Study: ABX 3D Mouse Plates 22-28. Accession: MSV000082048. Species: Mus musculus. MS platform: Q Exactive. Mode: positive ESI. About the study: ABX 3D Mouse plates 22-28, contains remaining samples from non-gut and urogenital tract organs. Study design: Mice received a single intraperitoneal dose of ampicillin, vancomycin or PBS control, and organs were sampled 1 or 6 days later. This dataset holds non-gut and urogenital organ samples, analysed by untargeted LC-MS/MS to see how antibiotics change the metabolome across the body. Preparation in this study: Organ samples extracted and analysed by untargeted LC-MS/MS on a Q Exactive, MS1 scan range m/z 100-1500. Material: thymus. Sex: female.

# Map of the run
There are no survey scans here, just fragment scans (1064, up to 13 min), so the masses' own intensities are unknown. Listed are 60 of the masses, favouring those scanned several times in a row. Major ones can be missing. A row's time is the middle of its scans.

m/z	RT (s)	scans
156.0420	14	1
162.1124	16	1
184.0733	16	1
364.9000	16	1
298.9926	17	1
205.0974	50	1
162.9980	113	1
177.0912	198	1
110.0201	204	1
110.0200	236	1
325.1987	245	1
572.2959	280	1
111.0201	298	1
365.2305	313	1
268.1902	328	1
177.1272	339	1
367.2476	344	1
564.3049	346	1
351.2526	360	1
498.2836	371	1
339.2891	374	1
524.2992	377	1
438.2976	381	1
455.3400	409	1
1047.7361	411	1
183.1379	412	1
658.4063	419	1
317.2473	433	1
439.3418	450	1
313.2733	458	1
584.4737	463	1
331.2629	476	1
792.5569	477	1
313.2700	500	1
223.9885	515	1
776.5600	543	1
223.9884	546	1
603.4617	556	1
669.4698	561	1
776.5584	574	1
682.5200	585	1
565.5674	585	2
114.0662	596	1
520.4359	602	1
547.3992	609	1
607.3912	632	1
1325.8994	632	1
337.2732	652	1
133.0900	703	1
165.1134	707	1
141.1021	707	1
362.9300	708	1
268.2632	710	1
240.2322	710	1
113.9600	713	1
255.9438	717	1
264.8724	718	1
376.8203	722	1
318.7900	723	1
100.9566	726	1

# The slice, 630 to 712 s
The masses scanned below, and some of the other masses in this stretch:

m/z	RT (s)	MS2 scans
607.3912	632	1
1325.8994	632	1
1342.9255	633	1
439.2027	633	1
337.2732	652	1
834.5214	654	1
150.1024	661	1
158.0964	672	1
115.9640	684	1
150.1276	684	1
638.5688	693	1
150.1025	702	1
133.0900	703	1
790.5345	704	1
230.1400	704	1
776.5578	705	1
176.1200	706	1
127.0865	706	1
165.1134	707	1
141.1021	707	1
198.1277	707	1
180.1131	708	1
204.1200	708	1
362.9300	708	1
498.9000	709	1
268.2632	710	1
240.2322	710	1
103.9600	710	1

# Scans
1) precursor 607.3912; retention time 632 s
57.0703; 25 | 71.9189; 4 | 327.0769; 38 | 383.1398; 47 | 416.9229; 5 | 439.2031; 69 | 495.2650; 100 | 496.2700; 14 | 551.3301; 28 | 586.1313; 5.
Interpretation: Ion C38H56O4P+, likely [M+H]+ of C38H55O4P; structure open. Confidence 0.96.
Chance of each structure for C38H55O4P [M+H]+: 0.15 CC(C)(C)c1ccc(OP(=O)(Oc2ccc(C(C)(C)C)cc2C(C)(C)C)Oc2ccc(C(C)(C)C)cc2C(C)(C)C)cc1 (in silico) | 0.14 (2-tert-butylphenyl) bis(2,4-ditert-butylphenyl) phosphate, CC(C)(C)c1ccc(OP(=O)(Oc2ccccc2C(C)(C)C)Oc2ccc(C(C)(C)C)cc2C(C)(C)C)c(C(C)(C)C)c1 | 0.71 something else
Fragment ions: m/z 57.0703 C4H9+ | m/z 327.0769 C18H16O4P+ | m/z 383.1398 C22H24O4P+ | m/z 439.2031 C26H32O4P+ | m/z 495.2650 C30H40O4P+ | m/z 551.3301 C34H48O4P+ (loss of C4H8)

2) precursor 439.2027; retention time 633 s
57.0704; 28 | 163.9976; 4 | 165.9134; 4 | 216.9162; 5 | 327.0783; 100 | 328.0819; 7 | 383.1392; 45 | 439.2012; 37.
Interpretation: Ion C26H32O4P+, likely [M+H]+ of C26H31O4P; structure open. Confidence 0.98.
Chance of each structure for C26H31O4P [M+H]+: 0.16 bis(4-tert-butylphenyl) phenyl phosphate, CC(C)(C)c1ccc(OP(=O)(Oc2ccccc2)Oc2ccc(C(C)(C)C)cc2)cc1 | 0.15 bis(2-tert-butylphenyl) phenyl phosphate, CC(C)(C)c1ccccc1OP(=O)(Oc1ccccc1)Oc1ccccc1C(C)(C)C | 0.05 (2,4-ditert-butylphenyl) diphenyl phosphate, CC(C)(C)c1ccc(OP(=O)(Oc2ccccc2)Oc2ccccc2)c(C(C)(C)C)c1 | 0.03 bis(3-tert-butylphenyl) phenyl phosphate, CC(C)(C)c1cccc(OP(=O)(Oc2ccccc2)Oc2cccc(C(C)(C)C)c2)c1 | 0.61 something else
Fragment ions: m/z 57.0704 C4H9+ | m/z 327.0783 C18H16O4P+ | m/z 383.1392 C22H24O4P+ (loss of C4H8) | m/z 439.2012 precursor

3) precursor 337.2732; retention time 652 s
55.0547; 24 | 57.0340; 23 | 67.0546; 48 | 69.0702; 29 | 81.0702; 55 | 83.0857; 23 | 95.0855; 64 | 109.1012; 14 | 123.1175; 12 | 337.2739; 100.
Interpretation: A weak lead: MG 18:2, C21H38O4, [M+H-H2O]+. Confidence 0.69.
Fragment ions: m/z 55.0547 C4H7+ | m/z 57.0340 C3H5O+ | m/z 67.0546 C5H7+ | m/z 69.0702 C5H9+ | m/z 81.0702 C6H9+ | m/z 83.0857 C6H11+ | m/z 95.0855 C7H11+ | m/z 109.1012 C8H13+ | m/z 123.1175 C9H15+ | m/z 337.2739 precursor

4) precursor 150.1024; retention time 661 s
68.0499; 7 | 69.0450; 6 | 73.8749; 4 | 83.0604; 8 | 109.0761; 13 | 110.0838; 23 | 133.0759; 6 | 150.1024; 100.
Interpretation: Composition C8H12N3+; not identified further. Confidence 1.00.
Fragment ions: m/z 68.0499 C4H6N+ (loss of C4H6N2) | m/z 69.0450 C3H5N2+ (loss of C5H7N) | m/z 83.0604 C4H7N2+ (loss of C4H5N) | m/z 109.0761 C6H9N2+ (loss of C2H3N) | m/z 133.0759 C8H9N2+ (loss of NH3) | m/z 150.1024 precursor

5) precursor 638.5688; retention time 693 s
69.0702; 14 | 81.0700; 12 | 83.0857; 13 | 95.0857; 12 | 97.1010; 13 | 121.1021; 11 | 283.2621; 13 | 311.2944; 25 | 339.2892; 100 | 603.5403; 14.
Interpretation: Tentative: DG 18:1_18:1 (C39H72O5, [M+NH4]+).
Fragment ions: m/z 95.0857 C7H11+ | m/z 97.1010 C7H13+ | m/z 121.1021 C9H13+ | m/z 283.2621 C18H35O2+ | m/z 311.2944 C20H39O2+ | m/z 339.2892 C21H39O3+

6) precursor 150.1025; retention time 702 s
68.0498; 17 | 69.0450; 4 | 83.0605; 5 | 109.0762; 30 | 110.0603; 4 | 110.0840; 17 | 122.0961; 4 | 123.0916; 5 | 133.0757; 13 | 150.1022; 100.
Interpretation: Composition C8H12N3+; not identified further. Confidence 1.00.
Fragment ions: m/z 68.0498 C4H6N+ (loss of C4H6N2) | m/z 69.0450 C3H5N2+ (loss of C5H7N) | m/z 83.0605 C4H7N2+ (loss of C4H5N) | m/z 109.0762 C6H9N2+ (loss of C2H3N) | m/z 123.0916 C7H11N2+ (loss of HCN) | m/z 133.0757 C8H9N2+ (loss of NH3) | m/z 150.1022 precursor

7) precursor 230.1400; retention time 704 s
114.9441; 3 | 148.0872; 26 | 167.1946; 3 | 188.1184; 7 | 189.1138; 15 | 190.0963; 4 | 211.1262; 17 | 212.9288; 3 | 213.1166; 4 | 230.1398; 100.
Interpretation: Composition C12H16N5+; not identified further. Confidence 0.99.
Fragment ions: m/z 148.0872 C8H10N3+ (loss of C4H6N2) | m/z 188.1184 C11H14N3+ (loss of CH2N2) | m/z 189.1138 C10H13N4+ (loss of C2H3N) | m/z 230.1398 precursor

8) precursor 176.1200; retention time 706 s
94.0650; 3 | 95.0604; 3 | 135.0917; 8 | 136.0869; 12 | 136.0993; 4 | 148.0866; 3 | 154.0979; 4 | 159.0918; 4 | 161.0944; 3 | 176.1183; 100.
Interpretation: Composition C10H14N3+; not identified further. Confidence 0.92.
Fragment ions: m/z 94.0650 C6H8N+ (loss of C4H6N2) | m/z 95.0604 C5H7N2+ (loss of C5H7N) | m/z 135.0917 C8H11N2+ (loss of C2H3N) | m/z 136.0869 C7H10N3+ (loss of C3H4) | m/z 136.0993 C8H12N2+• | m/z 148.0866 C8H10N3+ (loss of C2H4) | m/z 159.0918 C10H11N2+ (loss of NH3) | m/z 161.0944 C9H11N3+• | m/z 176.1183 precursor

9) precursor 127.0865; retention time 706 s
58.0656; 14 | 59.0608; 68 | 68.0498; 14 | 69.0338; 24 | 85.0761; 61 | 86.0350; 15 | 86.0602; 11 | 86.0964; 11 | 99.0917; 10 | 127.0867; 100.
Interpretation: Composition C6H11N2O+; not identified further. Confidence 1.00.
Fragment ions: m/z 58.0656 C3H8N+ (loss of C3H3NO) | m/z 59.0608 C2H7N2+ (loss of C4H4O) | m/z 68.0498 C4H6N+ (loss of C2H5NO) | m/z 69.0338 C4H5O+ (loss of C2H6N2) | m/z 85.0761 C4H9N2+ (loss of C2H2O) | m/z 86.0602 C4H8NO+ (loss of C2H3N) | m/z 99.0917 C5H11N2+ (loss of CO) | m/z 127.0867 precursor

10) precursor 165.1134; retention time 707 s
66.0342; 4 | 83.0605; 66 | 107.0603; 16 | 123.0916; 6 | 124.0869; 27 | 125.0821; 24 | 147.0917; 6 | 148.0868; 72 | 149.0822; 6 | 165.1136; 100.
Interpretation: Composition C8H13N4+; not identified further. Confidence 1.00.
Fragment ions: m/z 66.0342 C4H4N+ (loss of C4H9N3) | m/z 83.0605 C4H7N2+ (loss of C4H6N2) | m/z 107.0603 C6H7N2+ (loss of C2H6N2) | m/z 123.0916 C7H11N2+ (loss of CH2N2) | m/z 124.0869 C6H10N3+ (loss of C2H3N) | m/z 125.0821 C5H9N4+ (loss of C3H4) | m/z 148.0868 C8H10N3+ (loss of NH3) | m/z 149.0822 C7H9N4+ (loss of CH4) | m/z 165.1136 precursor

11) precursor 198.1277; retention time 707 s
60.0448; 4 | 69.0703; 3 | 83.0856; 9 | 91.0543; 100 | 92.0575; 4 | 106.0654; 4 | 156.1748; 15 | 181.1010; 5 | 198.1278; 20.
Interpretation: Composition C14H16N+; not identified further. Confidence 1.00. Class: Benzene and substituted derivatives.
Fragment ions: m/z 83.0856 C6H11+ | m/z 91.0543 C7H7+ | m/z 181.1010 C14H13+ (loss of NH3) | m/z 198.1278 precursor

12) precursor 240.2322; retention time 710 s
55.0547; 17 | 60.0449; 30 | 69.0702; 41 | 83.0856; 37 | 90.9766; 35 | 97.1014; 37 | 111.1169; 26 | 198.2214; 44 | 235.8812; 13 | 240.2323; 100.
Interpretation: Composition C15H30NO+; not identified further. Confidence 1.00.
Fragment ions: m/z 55.0547 C4H7+ | m/z 60.0449 C2H6NO+ | m/z 69.0702 C5H9+ | m/z 83.0856 C6H11+ | m/z 97.1014 C7H13+ | m/z 111.1169 C8H15+ | m/z 198.2214 C13H28N+ (loss of C2H2O) | m/z 240.2323 precursor

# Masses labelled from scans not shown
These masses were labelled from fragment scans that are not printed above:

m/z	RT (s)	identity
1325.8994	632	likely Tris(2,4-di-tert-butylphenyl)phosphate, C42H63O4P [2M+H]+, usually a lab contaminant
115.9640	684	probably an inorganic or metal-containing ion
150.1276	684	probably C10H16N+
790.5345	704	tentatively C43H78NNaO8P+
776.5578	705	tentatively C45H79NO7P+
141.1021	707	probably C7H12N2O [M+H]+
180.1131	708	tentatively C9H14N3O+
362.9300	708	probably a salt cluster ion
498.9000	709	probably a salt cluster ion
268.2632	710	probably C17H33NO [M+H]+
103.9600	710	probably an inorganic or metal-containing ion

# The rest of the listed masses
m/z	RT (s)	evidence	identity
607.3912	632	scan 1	probably C38H55O4P [M+H]+
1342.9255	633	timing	probably [2M+NH4]+ of the molecule that gives 1325.8994 (likely Tris(2,4-di-tert-butylphenyl)phosphate), usually a lab contaminant
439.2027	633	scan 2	probably C26H31O4P [M+H]+
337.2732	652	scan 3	tentatively MG 18:2, C21H38O4 [M+H-H2O]+
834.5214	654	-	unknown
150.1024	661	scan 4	C8H12N3+
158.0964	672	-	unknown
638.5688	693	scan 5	tentatively DG 18:1_18:1 or an isomer, C39H72O5 [M+NH4]+
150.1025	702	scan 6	C8H12N3+
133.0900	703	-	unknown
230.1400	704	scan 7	C12H16N5+
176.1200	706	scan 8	C10H14N3+
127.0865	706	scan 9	C6H11N2O+
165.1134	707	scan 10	C8H13N4+
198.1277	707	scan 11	C14H16N+
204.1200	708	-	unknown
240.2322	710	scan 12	C15H30NO+

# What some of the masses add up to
- At 632 s, 2 masses probably come from one molecule, likely Tris(2,4-di-tert-butylphenyl)phosphate (C42H63O4P), usually a lab contaminant: 1325.8994 [2M+H]+ and 1342.9255 [2M+NH4]+.